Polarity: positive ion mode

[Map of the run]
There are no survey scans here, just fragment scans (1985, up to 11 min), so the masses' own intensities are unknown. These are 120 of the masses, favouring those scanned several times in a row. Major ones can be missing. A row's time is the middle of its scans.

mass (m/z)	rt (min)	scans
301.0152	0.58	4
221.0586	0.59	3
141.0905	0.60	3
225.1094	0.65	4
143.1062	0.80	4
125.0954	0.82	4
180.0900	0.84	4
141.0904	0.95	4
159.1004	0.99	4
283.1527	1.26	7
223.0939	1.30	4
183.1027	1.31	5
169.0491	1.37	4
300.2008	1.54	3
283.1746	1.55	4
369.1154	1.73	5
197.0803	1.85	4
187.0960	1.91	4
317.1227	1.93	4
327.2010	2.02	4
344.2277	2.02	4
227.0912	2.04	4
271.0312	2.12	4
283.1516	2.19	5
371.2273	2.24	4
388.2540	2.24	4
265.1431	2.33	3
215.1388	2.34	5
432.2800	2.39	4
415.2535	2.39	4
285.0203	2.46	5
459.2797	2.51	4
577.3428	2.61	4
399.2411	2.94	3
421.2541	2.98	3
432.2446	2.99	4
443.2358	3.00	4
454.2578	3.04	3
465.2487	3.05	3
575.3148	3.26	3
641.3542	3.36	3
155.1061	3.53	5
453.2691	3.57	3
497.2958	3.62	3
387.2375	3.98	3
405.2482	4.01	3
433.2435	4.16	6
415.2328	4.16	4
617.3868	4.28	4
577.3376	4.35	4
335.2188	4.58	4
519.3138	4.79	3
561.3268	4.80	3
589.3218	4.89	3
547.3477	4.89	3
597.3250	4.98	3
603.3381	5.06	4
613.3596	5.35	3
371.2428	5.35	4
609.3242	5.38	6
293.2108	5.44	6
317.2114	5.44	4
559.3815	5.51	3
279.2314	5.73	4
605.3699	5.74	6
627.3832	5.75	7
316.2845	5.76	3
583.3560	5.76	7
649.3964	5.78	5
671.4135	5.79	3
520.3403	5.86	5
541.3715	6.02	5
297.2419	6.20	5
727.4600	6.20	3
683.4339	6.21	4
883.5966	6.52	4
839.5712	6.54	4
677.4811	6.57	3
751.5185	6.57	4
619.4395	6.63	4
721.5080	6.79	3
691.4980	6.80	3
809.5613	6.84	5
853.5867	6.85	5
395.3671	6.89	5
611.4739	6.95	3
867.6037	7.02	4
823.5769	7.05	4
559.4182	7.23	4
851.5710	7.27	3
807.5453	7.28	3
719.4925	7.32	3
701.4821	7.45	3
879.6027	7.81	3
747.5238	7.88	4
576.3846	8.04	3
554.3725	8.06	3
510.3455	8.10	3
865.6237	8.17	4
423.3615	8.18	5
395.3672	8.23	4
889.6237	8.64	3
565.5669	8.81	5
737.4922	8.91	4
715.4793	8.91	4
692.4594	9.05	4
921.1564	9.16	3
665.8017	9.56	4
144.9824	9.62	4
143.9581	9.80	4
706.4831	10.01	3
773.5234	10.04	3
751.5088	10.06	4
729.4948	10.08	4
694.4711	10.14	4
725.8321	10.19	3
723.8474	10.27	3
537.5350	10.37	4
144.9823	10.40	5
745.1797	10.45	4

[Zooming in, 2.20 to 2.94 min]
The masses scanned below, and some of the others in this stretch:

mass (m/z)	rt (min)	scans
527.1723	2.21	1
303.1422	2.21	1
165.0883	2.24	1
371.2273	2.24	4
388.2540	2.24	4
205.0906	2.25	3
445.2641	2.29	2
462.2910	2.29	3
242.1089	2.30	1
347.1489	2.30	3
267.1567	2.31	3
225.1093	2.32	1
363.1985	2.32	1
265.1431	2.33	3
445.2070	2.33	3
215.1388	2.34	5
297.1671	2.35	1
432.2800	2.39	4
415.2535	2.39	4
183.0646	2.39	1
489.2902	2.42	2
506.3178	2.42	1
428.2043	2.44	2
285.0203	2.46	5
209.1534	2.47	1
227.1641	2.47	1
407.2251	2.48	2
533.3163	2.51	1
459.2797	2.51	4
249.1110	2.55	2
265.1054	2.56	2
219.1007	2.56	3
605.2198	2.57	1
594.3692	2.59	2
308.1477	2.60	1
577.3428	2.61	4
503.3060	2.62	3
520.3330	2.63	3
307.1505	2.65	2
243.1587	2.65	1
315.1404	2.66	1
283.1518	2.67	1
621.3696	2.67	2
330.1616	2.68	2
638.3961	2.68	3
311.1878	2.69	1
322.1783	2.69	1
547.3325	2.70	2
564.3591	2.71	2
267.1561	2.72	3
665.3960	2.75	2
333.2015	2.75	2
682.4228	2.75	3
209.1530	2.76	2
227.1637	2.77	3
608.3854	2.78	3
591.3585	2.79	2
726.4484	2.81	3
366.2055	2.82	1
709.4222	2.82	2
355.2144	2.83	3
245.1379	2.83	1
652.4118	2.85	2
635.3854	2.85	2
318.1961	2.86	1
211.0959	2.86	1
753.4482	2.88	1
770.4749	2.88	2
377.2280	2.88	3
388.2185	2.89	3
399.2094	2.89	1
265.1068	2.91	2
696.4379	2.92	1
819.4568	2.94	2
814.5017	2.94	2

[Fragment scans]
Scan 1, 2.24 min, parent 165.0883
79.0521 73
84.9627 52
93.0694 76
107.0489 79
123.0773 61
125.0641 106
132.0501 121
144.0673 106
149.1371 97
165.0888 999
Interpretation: Ion formula C8H14NaO2+; adduct and structure open. A better scan would help confirm this.

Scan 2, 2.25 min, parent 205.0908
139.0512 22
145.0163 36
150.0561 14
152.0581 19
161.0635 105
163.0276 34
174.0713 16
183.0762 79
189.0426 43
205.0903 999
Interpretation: No annotation.

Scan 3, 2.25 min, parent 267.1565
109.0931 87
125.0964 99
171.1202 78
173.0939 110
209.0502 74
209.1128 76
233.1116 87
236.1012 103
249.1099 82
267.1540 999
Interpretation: Best ion formula, uncertain: C13H24NaO4+. A better scan would help confirm this.

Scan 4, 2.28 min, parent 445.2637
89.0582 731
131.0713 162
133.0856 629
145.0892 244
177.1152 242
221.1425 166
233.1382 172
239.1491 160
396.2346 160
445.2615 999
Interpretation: Ion C19H41O11+, likely [M+H]+ of C19H40O11; structure open.

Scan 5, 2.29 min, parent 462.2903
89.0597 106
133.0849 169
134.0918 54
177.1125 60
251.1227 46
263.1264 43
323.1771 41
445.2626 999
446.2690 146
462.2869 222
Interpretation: Elutes with scan 4, and the two masses fit one molecule, C19H40O11, as [M+H]+ there and [M+NH4]+ here. So this ion is probably C19H44NO11+.
Assigned peaks: m/z 462.2869 C19H44NO11+ precursor; m/z 445.2626 C19H41O11+ loss of NH3; m/z 133.0849 C6H13O3+; m/z 89.0597 C4H9O2+

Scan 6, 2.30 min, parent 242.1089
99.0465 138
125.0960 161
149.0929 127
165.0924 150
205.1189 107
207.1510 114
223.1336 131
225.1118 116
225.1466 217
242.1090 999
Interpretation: Unassigned.

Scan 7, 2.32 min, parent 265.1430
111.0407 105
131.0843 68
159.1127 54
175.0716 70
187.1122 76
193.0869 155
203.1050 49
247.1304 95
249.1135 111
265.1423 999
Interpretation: Ion formula C15H21O4+; adduct and structure open. A better scan would help confirm this.

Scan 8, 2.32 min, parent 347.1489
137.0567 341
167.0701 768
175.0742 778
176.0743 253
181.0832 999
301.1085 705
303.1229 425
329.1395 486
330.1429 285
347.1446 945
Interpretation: By mass alone: 167.0701 C9H11O3+.

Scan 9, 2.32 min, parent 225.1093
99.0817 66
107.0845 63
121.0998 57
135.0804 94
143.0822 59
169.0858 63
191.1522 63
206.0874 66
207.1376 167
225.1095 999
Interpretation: By mass alone: 169.0858 C9H13O3+, 107.0845 C8H11+.

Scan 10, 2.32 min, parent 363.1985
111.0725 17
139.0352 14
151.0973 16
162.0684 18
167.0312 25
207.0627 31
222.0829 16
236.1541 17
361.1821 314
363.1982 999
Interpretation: Ion formula C15H32NaO8+; adduct and structure open. This ion alone may not settle the call.

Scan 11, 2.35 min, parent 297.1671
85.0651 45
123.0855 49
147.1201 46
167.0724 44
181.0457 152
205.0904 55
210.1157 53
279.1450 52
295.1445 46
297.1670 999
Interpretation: By mass alone: 85.0651 C5H9O+.

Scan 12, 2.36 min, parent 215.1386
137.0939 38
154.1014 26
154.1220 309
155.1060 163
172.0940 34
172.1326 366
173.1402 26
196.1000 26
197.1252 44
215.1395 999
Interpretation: [M+H]+ of C10H18N2O3, probably Dethiobiotin, CC1NC(=O)NC1CCCCCC(=O)O. (p = 0.71).
Assigned peaks: m/z 215.1395 C10H19N2O3+ precursor; m/z 172.1326 C9H18NO2+ loss of HNCO; m/z 155.1060 C9H15O2+ loss of CH4N2O; m/z 154.1220 C9H16NO+ loss of CH3NO2
Candidates for C10H18N2O3 [M+H]+, with the chance of each: 0.71 Dethiobiotin, CC1NC(=O)NC1CCCCCC(=O)O; 0.29 not listed

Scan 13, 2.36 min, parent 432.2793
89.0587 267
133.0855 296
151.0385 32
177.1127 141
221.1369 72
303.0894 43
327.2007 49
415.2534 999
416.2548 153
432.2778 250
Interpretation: [M+NH4]+ of C18H38O10, probably Nonaethylene glycol, OCCOCCOCCOCCOCCOCCOCCOCCOCCO. (p = 0.87). Likely class: Organooxygen compounds.
Assigned peaks: m/z 432.2778 C18H42NO10+ precursor; m/z 415.2534 C18H39O10+ loss of NH3; m/z 327.2007 C14H31O8+ (piece *OCCOCCOCCOCCOCCOCCOCCO); m/z 221.1369 C10H21O5+ (piece *CCOCCOCCOCCOCCO); m/z 133.0855 C6H13O3+ (piece *CCOCCOCCO); m/z 89.0587 C4H9O2+ (piece *CCOCCO)
Candidates for C18H38O10 [M+NH4]+, with the chance of each: 0.87 Nonaethylene glycol, OCCOCCOCCOCCOCCOCCOCCOCCOCCO; 0.13 not listed

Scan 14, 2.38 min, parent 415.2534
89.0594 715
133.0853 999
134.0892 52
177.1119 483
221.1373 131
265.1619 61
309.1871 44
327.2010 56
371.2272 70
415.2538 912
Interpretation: Elutes with scan 13, and together they fit one molecule, C18H38O10, as [M+NH4]+ there and [M+H]+ here. [M+H]+ of Nonaethylene glycol (C18H38O10); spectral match. OCCOCCOCCOCCOCCOCCOCCOCCOCCO. Belongs to Organic oxygen compounds / Organooxygen compounds.
Assigned peaks: m/z 415.2538 C18H39O10+ precursor; m/z 371.2272 C16H35O9+ loss of C2H4O; m/z 327.2010 C14H31O8+ (piece *OCCOCCOCCOCCOCCOCCOCCO); m/z 221.1373 C10H21O5+ (piece *CCOCCOCCOCCOCCO); m/z 177.1119 C8H17O4+ (piece *CCOCCOCCOCCO); m/z 133.0853 C6H13O3+ (piece *CCOCCOCCO); m/z 89.0594 C4H9O2+ (piece *CCOCCO)

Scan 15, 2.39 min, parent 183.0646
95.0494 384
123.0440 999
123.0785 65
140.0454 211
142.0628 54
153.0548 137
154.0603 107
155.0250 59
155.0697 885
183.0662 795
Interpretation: Losses from the precursor: CO to 155.0697, C2H4O2 to 123.0440. By mass alone: 155.0697 C8H11O3+, 154.0603 C6H8N3O2+, 123.0440 C7H7O2+, 95.0494 C6H7O+. Candidate ion formulas, none certain: C9H11O4+ 0.48. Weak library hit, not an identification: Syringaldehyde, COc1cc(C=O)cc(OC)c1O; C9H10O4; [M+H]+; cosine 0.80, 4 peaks.

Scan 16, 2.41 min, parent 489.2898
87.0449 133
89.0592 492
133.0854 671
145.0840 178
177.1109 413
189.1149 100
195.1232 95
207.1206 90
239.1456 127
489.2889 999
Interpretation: Ion formula C21H45O12+; adduct and structure open. A better scan would help confirm this. (p = 0.91).
Assigned peaks: m/z 489.2889 C21H45O12+ precursor; m/z 177.1109 C8H17O4+; m/z 133.0854 C6H13O3+; m/z 89.0592 C4H9O2+
Candidates for C21H44O12 [M+H]+, with the chance of each: 0.31 OCCOCCOCC(COCCOCCO)(COCCOCCO)COCCOCCO; 0.06 OCCOCCOCCOCC(COCCOCCOCCO)OCCOCCOCCO; 0.04 COC(O)COCCOCCOCCOCCOCCOCCOCCOCCOCCO; 0.59 not listed

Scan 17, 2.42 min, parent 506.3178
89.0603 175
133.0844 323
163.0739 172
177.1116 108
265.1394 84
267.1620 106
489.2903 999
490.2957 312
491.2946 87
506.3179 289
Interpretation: Best ion formula, uncertain: C21H48NO12+. This ion alone may not settle the call. (p = 0.63).
Assigned peaks: m/z 506.3179 C21H48NO12+ precursor; m/z 489.2903 C21H45O12+ loss of NH3; m/z 177.1116 C8H17O4+; m/z 163.0739 C10H11O2+; m/z 133.0844 C6H13O3+; m/z 89.0603 C4H9O2+

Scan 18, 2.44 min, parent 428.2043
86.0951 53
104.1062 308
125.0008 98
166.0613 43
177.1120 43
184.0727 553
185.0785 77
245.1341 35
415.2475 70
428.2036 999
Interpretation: Tentatively the lipid LPC 9:1;O2 (C17H34NO9P, [M+H]+). (p = 0.65).
Assigned peaks: m/z 428.2036 C17H35NO9P+ precursor; m/z 184.0727 C5H15NO4P+; m/z 177.1120 C8H17O4+; m/z 166.0613 C5H13NO3P+; m/z 104.1062 C5H14NO+; m/z 86.0951 C5H12N+

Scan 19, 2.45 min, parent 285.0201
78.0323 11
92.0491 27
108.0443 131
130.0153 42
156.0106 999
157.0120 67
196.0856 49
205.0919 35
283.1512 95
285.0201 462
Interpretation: [M+H]+ of C10H9ClN4O2S, probably Sulfachloropyridazine, Nc1ccc(S(=O)(=O)Nc2ccc(Cl)nn2)cc1. (p = 0.90). Likely class: Benzene and substituted derivatives.
Assigned peaks: m/z 285.0201 C10H10ClN4O2S+ precursor; m/z 156.0106 C6H6NO2S+ (piece *S(=O)(=O)c1ccc(N)cc1); m/z 130.0153 C4H5ClN3+ (piece *Nc1ccc(Cl)nn1); m/z 108.0443 C6H6NO+
Candidates for C10H9ClN4O2S [M+H]+, with the chance of each: 0.90 Sulfachloropyridazine, Nc1ccc(S(=O)(=O)Nc2ccc(Cl)nn2)cc1; 0.04 Sulfaclozine, Nc1ccc(S(=O)(=O)Nc2cncc(Cl)n2)cc1; 0.06 not listed

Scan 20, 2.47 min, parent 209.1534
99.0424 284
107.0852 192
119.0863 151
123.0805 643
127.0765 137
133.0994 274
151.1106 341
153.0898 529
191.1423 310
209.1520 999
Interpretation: Ion formula C13H21O2+; adduct and structure open. (p = 1.00).
Assigned peaks: m/z 209.1520 C13H21O2+ precursor; m/z 191.1423 C13H19O+ loss of H2O; m/z 153.0898 C9H13O2+ loss of C4H8; m/z 151.1106 C10H15O+ loss of C3H6O; m/z 123.0805 C8H11O+ loss of C5H10O; m/z 107.0852 C8H11+
Candidates for C13H20O2 [M+H]+, with the chance of each: 0.33 CC(=O)C=CC12OC1(C)CCCC2(C)C; 0.05 4-(5-hydroxy-2,6,6-trimethylcyclohexen-1-yl)but-3-en-2-one, CC(=O)C=CC1=C(C)CCC(O)C1(C)C; 0.05 Nectriatone C, CC(=O)C=CC1(C)C(C)CCC(=O)C1C; 0.57 not listed

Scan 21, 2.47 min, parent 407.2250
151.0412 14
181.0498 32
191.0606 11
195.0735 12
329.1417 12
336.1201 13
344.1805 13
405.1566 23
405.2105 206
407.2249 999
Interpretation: Ion formula C17H36NaO9+; adduct and structure open. This ion alone may not settle the call.

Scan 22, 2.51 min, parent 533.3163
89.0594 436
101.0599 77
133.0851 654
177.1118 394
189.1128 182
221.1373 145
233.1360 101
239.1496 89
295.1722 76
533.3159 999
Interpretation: Ion C23H49O13+, likely [M+H]+ of C23H48O13; structure open. (p = 0.79).
Assigned peaks: m/z 533.3159 C23H49O13+ precursor; m/z 221.1373 C10H21O5+; m/z 177.1118 C8H17O4+; m/z 133.0851 C6H13O3+; m/z 101.0599 C5H9O2+; m/z 89.0594 C4H9O2+
Candidates for C23H48O13 [M+H]+, with the chance of each: 0.05 OCCOCCOCCOCCOCCOCC(O)COCCOCCOCCOCCOCCO (in silico); 0.03 OCCOCCOCCOCCOCCOCCOCC(O)COCCOCCOCCOCCO (in silico); 0.03 OCCOCCOCCOCC(COCCOCCO)(COCCOCCO)COCCOCCO; 0.89 not listed

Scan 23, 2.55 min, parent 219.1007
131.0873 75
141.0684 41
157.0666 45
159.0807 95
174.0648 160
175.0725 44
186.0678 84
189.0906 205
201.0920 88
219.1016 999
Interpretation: Ion formula C13H15O3+; adduct and structure open. A better scan would help confirm this.

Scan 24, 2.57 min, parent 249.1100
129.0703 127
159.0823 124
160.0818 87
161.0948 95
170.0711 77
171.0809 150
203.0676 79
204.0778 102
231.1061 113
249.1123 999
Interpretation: Losses from the precursor: C2H6O to 203.0676.

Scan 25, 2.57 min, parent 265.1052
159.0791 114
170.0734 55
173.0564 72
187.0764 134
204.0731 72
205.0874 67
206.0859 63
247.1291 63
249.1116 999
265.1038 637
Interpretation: Best ion formula, uncertain: C12H18NaO5+. A better scan would help confirm this.

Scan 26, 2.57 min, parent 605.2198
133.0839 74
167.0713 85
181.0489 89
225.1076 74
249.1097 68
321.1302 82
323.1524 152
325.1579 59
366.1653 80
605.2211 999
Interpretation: Best ion formula, uncertain: C28H38NaO13+. A better scan would help confirm this.

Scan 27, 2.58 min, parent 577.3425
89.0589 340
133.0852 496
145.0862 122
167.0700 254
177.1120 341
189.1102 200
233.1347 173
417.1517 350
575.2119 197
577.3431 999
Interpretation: Ion formula C25H53O14+; adduct and structure open. This ion alone may not settle the call. (p = 0.94).
Assigned peaks: m/z 577.3431 C25H53O14+ precursor; m/z 177.1120 C8H17O4+; m/z 167.0700 C9H11O3+; m/z 145.0862 C7H13O3+; m/z 133.0852 C6H13O3+; m/z 89.0589 C4H9O2+

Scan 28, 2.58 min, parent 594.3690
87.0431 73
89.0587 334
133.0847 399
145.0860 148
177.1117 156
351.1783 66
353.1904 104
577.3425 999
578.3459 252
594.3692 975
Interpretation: Ion C25H56NO14+, likely [M+NH4]+ of C25H52O14; structure open. (p = 0.92). Likely class: Glycerolipids.
Assigned peaks: m/z 594.3692 C25H56NO14+ precursor; m/z 577.3425 C25H53O14+ loss of NH3; m/z 177.1117 C8H17O4+; m/z 145.0860 C7H13O3+; m/z 133.0847 C6H13O3+; m/z 89.0587 C4H9O2+; m/z 87.0431 C4H7O2+
Candidates for C25H52O14 [M+NH4]+, with the chance of each: 0.06 OCCOCCOCCOCCOCCOCCOCC(O)COCCOCCOCCOCCOCCO (in silico); 0.04 OCCOCCOCCOCCOCCOCCOCCOCC(O)COCCOCCOCCOCCO (in silico); 0.90 not listed

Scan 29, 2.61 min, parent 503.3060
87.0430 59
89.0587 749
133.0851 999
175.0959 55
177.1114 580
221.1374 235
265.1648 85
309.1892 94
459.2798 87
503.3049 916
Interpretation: Neutral formula C22H46O12 ([M+H]+); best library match undecaethylene glycol, SMILES OCCOCCOCCOCCOCCOCCOCCOCCOCCOCCOCCO.
Assigned peaks: m/z 503.3049 C22H47O12+ precursor; m/z 221.1374 C10H21O5+ (piece *CCOCCOCCOCCOCCO); m/z 177.1114 C8H17O4+ (piece *CCOCCOCCOCCO); m/z 175.0959 C8H15O4+; m/z 133.0851 C6H13O3+ (piece *CCOCCOCCO); m/z 89.0587 C4H9O2+ (piece *CCOCCO); m/z 87.0430 C4H7O2+

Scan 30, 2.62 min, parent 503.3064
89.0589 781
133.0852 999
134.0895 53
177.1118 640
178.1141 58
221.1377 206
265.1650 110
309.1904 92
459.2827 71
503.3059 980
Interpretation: undecaethylene glycol, C22H46O12, [M+H]+, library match (level 2). SMILES OCCOCCOCCOCCOCCOCCOCCOCCOCCOCCOCCO. Class: Organooxygen compounds.
Assigned peaks: m/z 503.3059 C22H47O12+ precursor; m/z 221.1377 C10H21O5+ (piece *CCOCCOCCOCCOCCO); m/z 177.1118 C8H17O4+ (piece *CCOCCOCCOCCO); m/z 133.0852 C6H13O3+ (piece *CCOCCOCCO); m/z 89.0589 C4H9O2+ (piece *CCOCCO)

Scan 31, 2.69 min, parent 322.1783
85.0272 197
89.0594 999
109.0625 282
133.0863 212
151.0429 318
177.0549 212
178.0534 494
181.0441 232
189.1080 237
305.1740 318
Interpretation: By mass alone: 89.0594 C4H9O2+.

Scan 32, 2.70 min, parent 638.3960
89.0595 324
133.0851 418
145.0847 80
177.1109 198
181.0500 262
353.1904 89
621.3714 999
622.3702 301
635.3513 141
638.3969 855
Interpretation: Best formula C31H57N3O9 as [M+Na]+; not identified further.
Assigned peaks: m/z 638.3969 C31H57N3NaO9+ precursor; m/z 621.3714 C31H54N2NaO9+ loss of NH3; m/z 145.0847 C7H13O3+

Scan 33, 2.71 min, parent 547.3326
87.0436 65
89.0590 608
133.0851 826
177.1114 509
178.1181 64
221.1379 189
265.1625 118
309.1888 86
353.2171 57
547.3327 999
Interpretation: Ion formula C24H51O13+; adduct and structure open. (p = 0.99).
Assigned peaks: m/z 547.3327 C24H51O13+ precursor; m/z 309.1888 C14H29O7+; m/z 265.1625 C12H25O6+; m/z 221.1379 C10H21O5+; m/z 177.1114 C8H17O4+; m/z 133.0851 C6H13O3+; m/z 89.0590 C4H9O2+; m/z 87.0436 C4H7O2+

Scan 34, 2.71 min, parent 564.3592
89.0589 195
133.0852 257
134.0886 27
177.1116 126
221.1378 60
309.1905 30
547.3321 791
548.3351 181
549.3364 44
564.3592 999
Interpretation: C24H50O13, [M+NH4]+: dodecaethylene glycol or an isomer (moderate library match). OCCOCCOCCOCCOCCOCCOCCOCCOCCOCCOCCOCCO.
Assigned peaks: m/z 564.3592 C24H54NO13+ precursor; m/z 547.3321 C24H51O13+ loss of NH3; m/z 309.1905 C14H29O7+; m/z 221.1378 C10H21O5+; m/z 177.1116 C8H17O4+; m/z 133.0852 C6H13O3+; m/z 89.0589 C4H9O2+

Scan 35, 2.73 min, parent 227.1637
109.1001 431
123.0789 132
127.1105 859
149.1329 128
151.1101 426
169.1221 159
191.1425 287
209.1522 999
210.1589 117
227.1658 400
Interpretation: Ion C13H23O3+, likely [M+H]+ of C13H22O3; structure open. (p = 0.89).
Assigned peaks: m/z 227.1658 C13H23O3+ precursor; m/z 209.1522 C13H21O2+ loss of H2O; m/z 191.1425 C13H19O+ loss of 2 H2O; m/z 169.1221 C10H17O2+ loss of C3H6O; m/z 151.1101 C10H15O+ loss of C3H8O2; m/z 127.1105 C8H15O+; m/z 109.1001 C8H13+
Candidates for C13H22O3 [M+H]+, with the chance of each: 0.19 6,6-dimethyl-2,5,10-undecanetrione, CC(=O)CCCC(C)(C)C(=O)CCC(C)=O; 0.81 not listed

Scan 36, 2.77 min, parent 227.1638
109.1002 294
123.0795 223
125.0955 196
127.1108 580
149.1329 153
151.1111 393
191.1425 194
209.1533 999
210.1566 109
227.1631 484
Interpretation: Ion C13H23O3+, likely [M+H]+ of C13H22O3; structure open. (p = 0.89).
Assigned peaks: m/z 227.1631 C13H23O3+ precursor; m/z 209.1533 C13H21O2+ loss of H2O; m/z 191.1425 C13H19O+ loss of 2 H2O; m/z 151.1111 C10H15O+ loss of C3H8O2; m/z 127.1108 C8H15O+; m/z 125.0955 C8H13O+; m/z 123.0795 C8H11O+; m/z 109.1002 C8H13+
Candidates for C13H22O3 [M+H]+, with the chance of each: 0.19 6,6-dimethyl-2,5,10-undecanetrione, CC(=O)CCCC(C)(C)C(=O)CCC(C)=O; 0.81 not listed

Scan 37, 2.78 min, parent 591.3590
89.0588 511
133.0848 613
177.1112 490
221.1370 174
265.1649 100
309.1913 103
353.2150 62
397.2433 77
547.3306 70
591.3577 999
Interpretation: Level 3: C26H54O14 | [M+H]+ | HO-PEG13-OH or isomer | OCCOCCOCCOCCOCCOCCOCCOCCOCCOCCOCCOCCOCCO.
Assigned peaks: m/z 591.3577 C26H55O14+ precursor; m/z 221.1370 C10H21O5+; m/z 177.1112 C8H17O4+; m/z 133.0848 C6H13O3+; m/z 89.0588 C4H9O2+

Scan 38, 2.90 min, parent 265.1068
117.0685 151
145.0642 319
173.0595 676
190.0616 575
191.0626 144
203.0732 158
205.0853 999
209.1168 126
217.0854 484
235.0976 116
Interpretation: Ion formula C14H17O5+; adduct and structure open. (p = 1.00).
Assigned peaks: m/z 217.0854 C13H13O3+ loss of CH4O2; m/z 209.1168 C12H17O3+ loss of C2O2; m/z 205.0853 C12H13O3+ loss of C2H4O2; m/z 190.0616 C11H10O3+•; m/z 173.0595 C11H9O2+ loss of C3H8O3; m/z 145.0642 C10H9O+; m/z 117.0685 C9H9+

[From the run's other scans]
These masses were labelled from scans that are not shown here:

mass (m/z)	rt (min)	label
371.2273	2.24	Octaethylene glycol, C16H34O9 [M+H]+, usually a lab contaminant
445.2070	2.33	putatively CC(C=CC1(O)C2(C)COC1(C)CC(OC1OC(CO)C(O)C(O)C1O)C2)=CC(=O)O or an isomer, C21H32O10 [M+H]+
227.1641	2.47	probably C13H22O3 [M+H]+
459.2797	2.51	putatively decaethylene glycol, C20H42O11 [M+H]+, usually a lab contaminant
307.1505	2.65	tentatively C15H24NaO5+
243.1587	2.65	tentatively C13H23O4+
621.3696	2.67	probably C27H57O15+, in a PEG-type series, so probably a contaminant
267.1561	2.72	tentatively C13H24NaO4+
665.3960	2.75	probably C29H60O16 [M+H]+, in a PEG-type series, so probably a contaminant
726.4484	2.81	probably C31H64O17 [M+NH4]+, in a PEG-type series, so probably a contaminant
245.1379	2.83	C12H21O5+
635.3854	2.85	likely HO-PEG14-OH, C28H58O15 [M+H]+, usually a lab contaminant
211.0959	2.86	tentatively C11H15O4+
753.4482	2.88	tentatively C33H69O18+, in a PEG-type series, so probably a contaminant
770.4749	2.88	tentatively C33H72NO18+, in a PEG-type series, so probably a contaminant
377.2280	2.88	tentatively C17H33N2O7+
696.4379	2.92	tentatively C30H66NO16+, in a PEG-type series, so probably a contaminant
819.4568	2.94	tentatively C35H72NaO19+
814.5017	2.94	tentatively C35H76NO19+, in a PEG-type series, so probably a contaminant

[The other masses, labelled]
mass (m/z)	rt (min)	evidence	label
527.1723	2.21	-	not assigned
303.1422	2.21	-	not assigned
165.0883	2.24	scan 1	probably C8H14NaO2+
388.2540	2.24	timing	probably [M+NH4]+ of the molecule that gives 371.2273 (Octaethylene glycol), usually a lab contaminant
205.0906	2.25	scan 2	not assigned
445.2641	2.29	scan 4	probably C19H40O11 [M+H]+, in a PEG-type series, so probably a contaminant
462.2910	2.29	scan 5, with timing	probably [M+NH4]+ of the molecule that gives 445.2641 (C19H40O11), in a PEG-type series, so probably a contaminant
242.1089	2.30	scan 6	not assigned
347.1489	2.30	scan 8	not assigned
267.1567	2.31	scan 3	tentatively C13H24NaO4+
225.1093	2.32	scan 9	not assigned
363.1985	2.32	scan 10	probably C15H32NaO8+
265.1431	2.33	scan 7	probably C15H21O4+
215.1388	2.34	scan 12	likely Dethiobiotin, C10H18N2O3 [M+H]+
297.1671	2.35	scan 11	not assigned
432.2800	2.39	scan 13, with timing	probably [M+NH4]+ of the molecule that gives 415.2535 (putatively Nonaethylene glycol), usually a lab contaminant
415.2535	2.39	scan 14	putatively Nonaethylene glycol, C18H38O10 [M+H]+, usually a lab contaminant
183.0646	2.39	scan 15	not assigned
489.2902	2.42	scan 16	probably C21H45O12+, in a PEG-type series, so probably a contaminant
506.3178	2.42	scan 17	tentatively C21H48NO12+
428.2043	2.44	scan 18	tentatively LPC 9:1;O2, C17H34NO9P [M+H]+
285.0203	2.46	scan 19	likely Sulfachloropyridazine, C10H9ClN4O2S [M+H]+, often an added standard
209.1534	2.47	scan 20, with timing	probably [M+H-H2O]+ of the molecule that gives 227.1641 (C13H22O3)
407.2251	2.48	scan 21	probably C17H36NaO9+
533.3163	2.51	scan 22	probably C23H48O13 [M+H]+, in a PEG-type series, so probably a contaminant
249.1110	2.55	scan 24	not assigned
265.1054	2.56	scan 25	tentatively C12H18NaO5+
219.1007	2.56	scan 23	probably C13H15O3+
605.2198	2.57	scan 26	tentatively C28H38NaO13+
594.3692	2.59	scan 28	probably C25H52O14 [M+NH4]+, in a PEG-type series, so probably a contaminant
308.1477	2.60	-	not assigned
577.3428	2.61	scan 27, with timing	probably [M+H]+ of the molecule that gives 594.3692 (C25H52O14), in a PEG-type series, so probably a contaminant
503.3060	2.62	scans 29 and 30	putatively undecaethylene glycol, C22H46O12 [M+H]+, usually a lab contaminant
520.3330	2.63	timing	probably [M+NH4]+ of the molecule that gives 503.3060 (putatively undecaethylene glycol), usually a lab contaminant
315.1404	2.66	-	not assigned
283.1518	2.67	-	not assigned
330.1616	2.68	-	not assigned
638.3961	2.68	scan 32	probably C31H57N3O9 [M+Na]+
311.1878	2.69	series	likely a PEG-type polymer or detergent, in a series with steps of C2H4O
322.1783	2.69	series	likely a PEG-type polymer or detergent, in a series with steps of C2H4O
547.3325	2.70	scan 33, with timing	probably [M+H]+ of the molecule that gives 564.3591 (tentatively dodecaethylene glycol or an isomer), usually a lab contaminant
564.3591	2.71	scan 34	tentatively dodecaethylene glycol or an isomer, C24H50O13 [M+NH4]+, usually a lab contaminant
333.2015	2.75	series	likely a PEG-type polymer or detergent, in a series with steps of C2H4O
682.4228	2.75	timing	probably [M+NH4]+ of the molecule that gives 665.3960 (C29H60O16), in a PEG-type series, so probably a contaminant
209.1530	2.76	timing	probably [M+H-H2O]+ of the molecule that gives 227.1637 (C13H22O3)
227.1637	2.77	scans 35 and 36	probably C13H22O3 [M+H]+
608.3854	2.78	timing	probably [M+NH4]+ of the molecule that gives 591.3585 (tentatively HO-PEG13-OH or an isomer), usually a lab contaminant
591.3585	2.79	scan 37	tentatively HO-PEG13-OH or an isomer, C26H54O14 [M+H]+, usually a lab contaminant
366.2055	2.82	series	likely a PEG-type polymer or detergent, in a series with steps of C2H4O
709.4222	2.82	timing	probably [M+H]+ of the molecule that gives 726.4484 (C31H64O17), in a PEG-type series, so probably a contaminant
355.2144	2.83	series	likely a PEG-type polymer or detergent, in a series with steps of C2H4O
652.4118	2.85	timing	probably [M+NH4]+ of the molecule that gives 635.3854 (likely HO-PEG14-OH), usually a lab contaminant
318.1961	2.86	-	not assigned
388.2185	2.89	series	likely a PEG-type polymer or detergent, in a series with steps of C2H4O
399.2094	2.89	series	likely a PEG-type polymer or detergent, in a series with steps of C2H4O
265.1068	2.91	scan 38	C14H17O5+

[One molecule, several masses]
- At 2.24 min, 2 masses probably come from one molecule, Octaethylene glycol (C16H34O9), usually a lab contaminant: 371.2273 [M+H]+ and 388.2540 [M+NH4]+.
- At 2.29 min, 2 masses probably come from one molecule, C19H40O11, in a PEG-type series, so probably a contaminant: 445.2641 [M+H]+ and 462.2910 [M+NH4]+.
- At 2.39 min, 2 masses probably come from one molecule, putatively Nonaethylene glycol (C18H38O10), usually a lab contaminant: 415.2535 [M+H]+ and 432.2800 [M+NH4]+.
- At 2.47 min, 2 masses probably come from one molecule, C13H22O3: 227.1641 [M+H]+ and 209.1534 [M+H-H2O]+.
- At 2.59 min, 2 masses probably come from one molecule, C25H52O14, in a PEG-type series, so probably a contaminant: 594.3692 [M+NH4]+ and 577.3428 [M+H]+.
- At 2.62 min, 2 masses probably come from one molecule, putatively undecaethylene glycol (C22H46O12), usually a lab contaminant: 503.3060 [M+H]+ and 520.3330 [M+NH4]+.
- At 2.71 min, 2 masses probably come from one molecule, tentatively dodecaethylene glycol or an isomer (C24H50O13), usually a lab contaminant: 564.3591 [M+NH4]+ and 547.3325 [M+H]+.
- At 2.75 min, 2 masses probably come from one molecule, C29H60O16, in a PEG-type series, so probably a contaminant: 665.3960 [M+H]+ and 682.4228 [M+NH4]+.
- At 2.77 min, 2 masses probably come from one molecule, C13H22O3: 227.1637 [M+H]+ and 209.1530 [M+H-H2O]+.
- At 2.79 min, 2 masses probably come from one molecule, tentatively HO-PEG13-OH or an isomer (C26H54O14), usually a lab contaminant: 591.3585 [M+H]+ and 608.3854 [M+NH4]+.
- At 2.81 min, 2 masses probably come from one molecule, C31H64O17, in a PEG-type series, so probably a contaminant: 726.4484 [M+NH4]+ and 709.4222 [M+H]+.
- At 2.85 min, 2 masses probably come from one molecule, likely HO-PEG14-OH (C28H58O15), usually a lab contaminant: 635.3854 [M+H]+ and 652.4118 [M+NH4]+.